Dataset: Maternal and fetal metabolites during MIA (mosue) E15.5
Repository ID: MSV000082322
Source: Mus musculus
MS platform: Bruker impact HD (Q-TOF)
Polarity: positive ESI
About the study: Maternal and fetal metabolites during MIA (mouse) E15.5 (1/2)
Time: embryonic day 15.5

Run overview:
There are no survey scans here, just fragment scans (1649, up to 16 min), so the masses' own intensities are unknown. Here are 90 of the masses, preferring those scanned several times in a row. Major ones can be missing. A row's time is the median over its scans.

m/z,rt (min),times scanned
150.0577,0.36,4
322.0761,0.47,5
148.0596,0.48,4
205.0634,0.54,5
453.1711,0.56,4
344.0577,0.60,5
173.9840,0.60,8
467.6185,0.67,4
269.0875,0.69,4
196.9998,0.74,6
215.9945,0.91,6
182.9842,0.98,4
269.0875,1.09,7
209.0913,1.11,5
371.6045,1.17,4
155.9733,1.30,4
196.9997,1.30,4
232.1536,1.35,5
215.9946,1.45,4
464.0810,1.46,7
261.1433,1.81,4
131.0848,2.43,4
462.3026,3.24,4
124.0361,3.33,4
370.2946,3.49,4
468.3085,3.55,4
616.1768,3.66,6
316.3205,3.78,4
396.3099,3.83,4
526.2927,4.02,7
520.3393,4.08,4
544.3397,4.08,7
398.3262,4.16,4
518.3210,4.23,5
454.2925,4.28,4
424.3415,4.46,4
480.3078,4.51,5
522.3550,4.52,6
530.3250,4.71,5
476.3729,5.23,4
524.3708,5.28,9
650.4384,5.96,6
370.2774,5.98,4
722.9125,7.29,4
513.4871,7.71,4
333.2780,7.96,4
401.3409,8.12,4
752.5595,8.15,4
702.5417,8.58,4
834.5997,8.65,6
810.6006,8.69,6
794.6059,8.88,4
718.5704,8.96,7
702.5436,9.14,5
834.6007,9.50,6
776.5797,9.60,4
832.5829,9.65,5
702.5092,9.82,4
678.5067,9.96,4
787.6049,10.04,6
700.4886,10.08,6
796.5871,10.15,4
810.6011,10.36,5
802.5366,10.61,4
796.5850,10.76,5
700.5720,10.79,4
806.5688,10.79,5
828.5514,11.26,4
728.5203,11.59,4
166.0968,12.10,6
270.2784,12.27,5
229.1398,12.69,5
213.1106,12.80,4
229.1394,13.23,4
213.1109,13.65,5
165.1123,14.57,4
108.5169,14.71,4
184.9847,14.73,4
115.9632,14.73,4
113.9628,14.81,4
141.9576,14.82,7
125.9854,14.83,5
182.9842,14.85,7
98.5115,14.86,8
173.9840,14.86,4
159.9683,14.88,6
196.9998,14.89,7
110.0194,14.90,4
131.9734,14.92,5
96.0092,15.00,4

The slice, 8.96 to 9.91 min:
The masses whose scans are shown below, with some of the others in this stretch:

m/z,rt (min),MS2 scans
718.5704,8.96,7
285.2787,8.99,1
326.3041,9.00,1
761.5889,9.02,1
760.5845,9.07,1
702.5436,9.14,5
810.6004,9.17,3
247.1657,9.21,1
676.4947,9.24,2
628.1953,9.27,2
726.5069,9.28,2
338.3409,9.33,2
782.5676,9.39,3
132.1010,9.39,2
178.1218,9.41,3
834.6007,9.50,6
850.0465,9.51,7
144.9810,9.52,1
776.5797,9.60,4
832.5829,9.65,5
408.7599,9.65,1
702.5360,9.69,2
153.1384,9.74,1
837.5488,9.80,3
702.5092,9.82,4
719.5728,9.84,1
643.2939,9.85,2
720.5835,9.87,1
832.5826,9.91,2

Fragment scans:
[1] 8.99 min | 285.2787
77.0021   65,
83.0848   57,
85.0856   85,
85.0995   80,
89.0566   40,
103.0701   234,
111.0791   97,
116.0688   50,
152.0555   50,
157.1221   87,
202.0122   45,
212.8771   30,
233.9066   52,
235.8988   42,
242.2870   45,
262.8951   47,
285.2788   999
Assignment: Likely formula C18H36O2 ([M+H]+, ion C18H37O2+).

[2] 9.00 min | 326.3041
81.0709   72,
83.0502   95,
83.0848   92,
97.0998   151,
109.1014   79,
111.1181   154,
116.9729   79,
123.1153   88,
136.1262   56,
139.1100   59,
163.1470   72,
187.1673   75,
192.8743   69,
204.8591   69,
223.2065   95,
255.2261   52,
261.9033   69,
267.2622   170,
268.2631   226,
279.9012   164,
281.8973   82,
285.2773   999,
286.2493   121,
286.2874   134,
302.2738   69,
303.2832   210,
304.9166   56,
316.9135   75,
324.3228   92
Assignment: The ion is C20H40NO2+. (p = 0.99).
Peak formulas, by exact mass: 83.0848: C6H11+; 97.0998: C7H13+; 109.1014: C8H13+; 123.1153: C9H15+; 139.1100: C9H15O+; 163.1470: C12H19+; 187.1673: C11H23O2+; 268.2631: C17H34NO+ (loss of C3H6O); 285.2773: C18H37O2+ (loss of C2H3N)

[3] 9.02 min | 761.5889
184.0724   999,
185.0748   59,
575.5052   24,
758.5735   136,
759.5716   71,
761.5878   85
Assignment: Likely the lipid PC 34:1 (C42H82NO8P, [M+H]+). The selected precursor is its M+1 isotope peak. (p = 0.78)

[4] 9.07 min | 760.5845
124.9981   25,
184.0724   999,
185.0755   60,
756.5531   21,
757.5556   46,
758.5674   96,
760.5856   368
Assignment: Level 3: PC 34:1 | C42H82NO8P | [M+H]+. Only the total of carbons and double bonds is known.
Peak formulas, by exact mass: 184.0724: C5H15NO4P+; 760.5856: C42H83NO8P+ precursor

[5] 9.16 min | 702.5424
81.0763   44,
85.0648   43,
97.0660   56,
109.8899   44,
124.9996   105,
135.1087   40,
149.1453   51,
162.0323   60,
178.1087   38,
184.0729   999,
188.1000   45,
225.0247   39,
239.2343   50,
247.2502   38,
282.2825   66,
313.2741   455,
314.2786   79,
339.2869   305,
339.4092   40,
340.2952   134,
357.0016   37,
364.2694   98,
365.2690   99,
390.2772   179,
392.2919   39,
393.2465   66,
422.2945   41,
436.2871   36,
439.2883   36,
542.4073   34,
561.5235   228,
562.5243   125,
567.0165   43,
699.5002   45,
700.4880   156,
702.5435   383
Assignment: Tentative composition C39H77NO7P+. (p = 0.75). Class: Glycerophospholipids.
Peak formulas, by exact mass: 85.0648: C5H9O+; 124.9996: C2H6O4P+; 184.0729: C5H15NO4P+; 239.2343: C16H31O+; 339.2869: C21H39O3+; 390.2772: C20H41NO4P+; 561.5235: C37H69O3+; 702.5435: C39H77NO7P+ precursor

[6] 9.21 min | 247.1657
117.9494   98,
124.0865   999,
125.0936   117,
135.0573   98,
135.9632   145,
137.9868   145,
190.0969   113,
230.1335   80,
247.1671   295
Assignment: Tentative composition C12H19N6+. A better scan would help confirm this. (p = 0.71).
Peak formulas, by exact mass: 124.0865: C6H10N3+; 247.1671: C12H19N6+ precursor

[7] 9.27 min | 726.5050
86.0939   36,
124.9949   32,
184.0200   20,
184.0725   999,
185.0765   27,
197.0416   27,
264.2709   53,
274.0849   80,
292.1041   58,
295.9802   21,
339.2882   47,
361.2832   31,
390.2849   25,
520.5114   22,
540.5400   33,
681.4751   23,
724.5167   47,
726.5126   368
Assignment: phosphatidylcholine; PC 32:4; C40H72NO8P; [M+H]+. Only the total of carbons and double bonds is known.
Peak formulas, by exact mass: 184.0725: C5H15NO4P+; 274.0849: C18H12NO2+; 339.2882: C21H39O3+

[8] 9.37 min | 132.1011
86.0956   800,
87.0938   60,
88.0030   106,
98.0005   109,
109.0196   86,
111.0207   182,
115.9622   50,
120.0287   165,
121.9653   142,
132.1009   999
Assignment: Likely formula C6H13NO2 ([M+H]+, ion C6H14NO2+). (p = 0.87). Class: Carboxylic acids and derivatives. A better scan would help confirm this.
Peak formulas, by exact mass: 86.0956: C5H12N+ (loss of CH2O2); 132.1009: C6H14NO2+ precursor
Ranked candidates for C6H13NO2 [M+H]+: Isoleucine, CCC(C)C(N)C(=O)O 24%; Leucine, CC(C)CC(N)C(=O)O 4%; other 72%

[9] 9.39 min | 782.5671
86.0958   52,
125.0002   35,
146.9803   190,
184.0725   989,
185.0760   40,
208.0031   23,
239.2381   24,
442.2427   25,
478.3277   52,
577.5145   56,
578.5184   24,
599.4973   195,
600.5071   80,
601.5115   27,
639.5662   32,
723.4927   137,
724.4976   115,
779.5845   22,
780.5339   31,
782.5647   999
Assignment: The ion is C42H82NNaO8P+. (p = 0.97). Class: Glycerophospholipids.
Peak formulas, by exact mass: 86.0958: C5H12N+; 146.9803: C2H5NaO4P+; 478.3277: C24H49NO6P+; 723.4927: C39H73NaO8P+ (loss of C3H9N); 782.5647: C42H82NNaO8P+ precursor

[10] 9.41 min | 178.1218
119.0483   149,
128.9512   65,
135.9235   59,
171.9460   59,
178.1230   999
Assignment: Tentative composition C11H16NO+.

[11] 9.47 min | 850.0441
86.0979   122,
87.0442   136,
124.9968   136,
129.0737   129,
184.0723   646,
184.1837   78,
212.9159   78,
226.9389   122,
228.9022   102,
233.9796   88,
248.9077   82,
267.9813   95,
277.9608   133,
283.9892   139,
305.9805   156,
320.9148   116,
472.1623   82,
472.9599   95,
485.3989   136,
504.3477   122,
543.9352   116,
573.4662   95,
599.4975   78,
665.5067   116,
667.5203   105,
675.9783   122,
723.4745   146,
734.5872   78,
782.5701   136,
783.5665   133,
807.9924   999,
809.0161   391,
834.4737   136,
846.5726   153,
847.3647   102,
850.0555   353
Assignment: Neutral losses: C3H6 to 807.9924. Fragments with one fitting formula: 87.0442 C4H7O2+.

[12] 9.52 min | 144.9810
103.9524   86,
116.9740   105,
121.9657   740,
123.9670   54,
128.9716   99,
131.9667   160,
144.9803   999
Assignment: Reads as inorganic or metal-containing ion. (p = 0.80)

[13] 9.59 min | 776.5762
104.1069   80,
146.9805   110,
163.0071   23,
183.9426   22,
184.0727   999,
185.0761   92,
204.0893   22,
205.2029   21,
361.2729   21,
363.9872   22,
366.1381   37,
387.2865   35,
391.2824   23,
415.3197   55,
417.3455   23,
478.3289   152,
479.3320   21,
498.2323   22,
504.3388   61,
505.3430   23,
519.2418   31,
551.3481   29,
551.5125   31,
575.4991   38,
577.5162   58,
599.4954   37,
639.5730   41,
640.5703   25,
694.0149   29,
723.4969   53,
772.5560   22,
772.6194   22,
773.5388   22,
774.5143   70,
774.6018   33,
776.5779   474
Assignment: Likely formula C42H82NO9P ([M+H]+, ion C42H83NO9P+). (p = 0.72).
Peak formulas, by exact mass: 104.1069: C5H14NO+; 184.0727: C5H15NO4P+; 415.3197: C27H43O3+; 478.3289: C24H49NO6P+; 577.5162: C37H69O4+; 776.5779: C42H83NO9P+ precursor

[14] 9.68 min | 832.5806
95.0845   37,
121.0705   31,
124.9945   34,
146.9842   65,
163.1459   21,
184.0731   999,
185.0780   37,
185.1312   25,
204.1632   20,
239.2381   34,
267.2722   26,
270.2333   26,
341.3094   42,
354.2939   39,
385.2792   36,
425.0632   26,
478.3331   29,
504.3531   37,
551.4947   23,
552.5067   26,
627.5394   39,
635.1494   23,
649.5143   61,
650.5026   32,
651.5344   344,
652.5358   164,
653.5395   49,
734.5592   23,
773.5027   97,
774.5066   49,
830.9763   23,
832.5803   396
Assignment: Likely formula C48H82NO8P ([M+H]+, ion C48H83NO8P+). (p = 0.83).
Peak formulas, by exact mass: 146.9842: C4H4O4P+; 184.0731: C5H15NO4P+; 773.5027: C45H74O8P+ (loss of C3H9N); 774.5066: C44H73NO8P+ (loss of C4H10); 832.5803: C48H83NO8P+ precursor

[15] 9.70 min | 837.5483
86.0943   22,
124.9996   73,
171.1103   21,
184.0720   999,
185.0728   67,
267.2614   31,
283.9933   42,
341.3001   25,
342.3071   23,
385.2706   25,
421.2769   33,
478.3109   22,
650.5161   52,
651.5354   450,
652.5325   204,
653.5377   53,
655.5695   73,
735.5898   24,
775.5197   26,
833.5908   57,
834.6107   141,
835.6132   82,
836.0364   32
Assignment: Likely the lipid PS 40:6 (C46H78NO10P, [M+H]+). The selected precursor is its M+1 isotope peak. (p = 0.84)

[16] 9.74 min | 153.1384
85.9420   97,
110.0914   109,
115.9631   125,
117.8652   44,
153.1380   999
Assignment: Tentative composition C9H17N2+.

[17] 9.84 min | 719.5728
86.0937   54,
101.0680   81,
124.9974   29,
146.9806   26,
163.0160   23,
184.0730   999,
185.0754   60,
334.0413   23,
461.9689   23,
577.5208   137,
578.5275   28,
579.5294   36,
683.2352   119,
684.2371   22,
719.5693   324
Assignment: Likely formula C39H79N2O7P ([M+H]+, ion C39H80N2O7P+). (p = 0.85).
Peak formulas, by exact mass: 184.0730: C5H15NO4P+; 719.5693: C39H80N2O7P+ precursor

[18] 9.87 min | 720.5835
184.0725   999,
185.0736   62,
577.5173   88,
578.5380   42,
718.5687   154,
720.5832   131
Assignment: Likely the lipid PC O-32:0 (C40H82NO7P, [M+H]+). (p = 0.86).
Peak formulas, by exact mass: 184.0725: C5H15NO4P+; 577.5173: C37H69O4+; 720.5832: C40H83NO7P+ precursor

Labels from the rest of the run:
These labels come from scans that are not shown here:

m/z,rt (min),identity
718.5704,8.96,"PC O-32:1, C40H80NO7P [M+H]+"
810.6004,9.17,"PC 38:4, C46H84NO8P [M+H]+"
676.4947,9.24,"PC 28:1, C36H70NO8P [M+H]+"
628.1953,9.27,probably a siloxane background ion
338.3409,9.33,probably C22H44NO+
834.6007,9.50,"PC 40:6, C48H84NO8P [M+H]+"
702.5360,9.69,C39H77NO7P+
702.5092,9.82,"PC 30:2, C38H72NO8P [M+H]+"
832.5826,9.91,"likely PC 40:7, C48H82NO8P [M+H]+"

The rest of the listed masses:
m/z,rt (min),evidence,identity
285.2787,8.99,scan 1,probably C18H36O2 [M+H]+
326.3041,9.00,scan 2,C20H40NO2+
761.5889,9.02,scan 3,perhaps an isotope peak of C42H83NO8P+
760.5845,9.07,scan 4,"PC 34:1, C42H82NO8P [M+H]+"
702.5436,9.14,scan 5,tentatively C39H77NO7P+
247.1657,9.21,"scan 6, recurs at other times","tentatively C12H19N6+ (perhaps background, or a peak's tail)"
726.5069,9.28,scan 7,"PC 32:4, C40H72NO8P [M+H]+"
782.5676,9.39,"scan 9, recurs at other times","C42H82NNaO8P+ (perhaps background, or a peak's tail)"
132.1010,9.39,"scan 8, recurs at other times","probably C6H13NO2 [M+H]+ (perhaps background, or a peak's tail)"
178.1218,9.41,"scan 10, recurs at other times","tentatively C11H16NO+ (perhaps background, or a peak's tail)"
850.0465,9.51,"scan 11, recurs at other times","unassigned (perhaps background, or a peak's tail)"
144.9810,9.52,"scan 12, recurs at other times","probably an inorganic or metal-containing ion (perhaps background, or a peak's tail)"
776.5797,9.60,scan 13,probably C42H82NO9P [M+H]+
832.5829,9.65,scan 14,probably C48H82NO8P [M+H]+
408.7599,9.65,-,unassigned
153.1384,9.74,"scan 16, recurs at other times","tentatively C9H17N2+ (perhaps background, or a peak's tail)"
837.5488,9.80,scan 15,perhaps an isotope peak of C46H79NO10P+
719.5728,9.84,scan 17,probably C39H79N2O7P [M+H]+
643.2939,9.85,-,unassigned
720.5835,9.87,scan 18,"likely PC O-32:0, C40H82NO7P [M+H]+"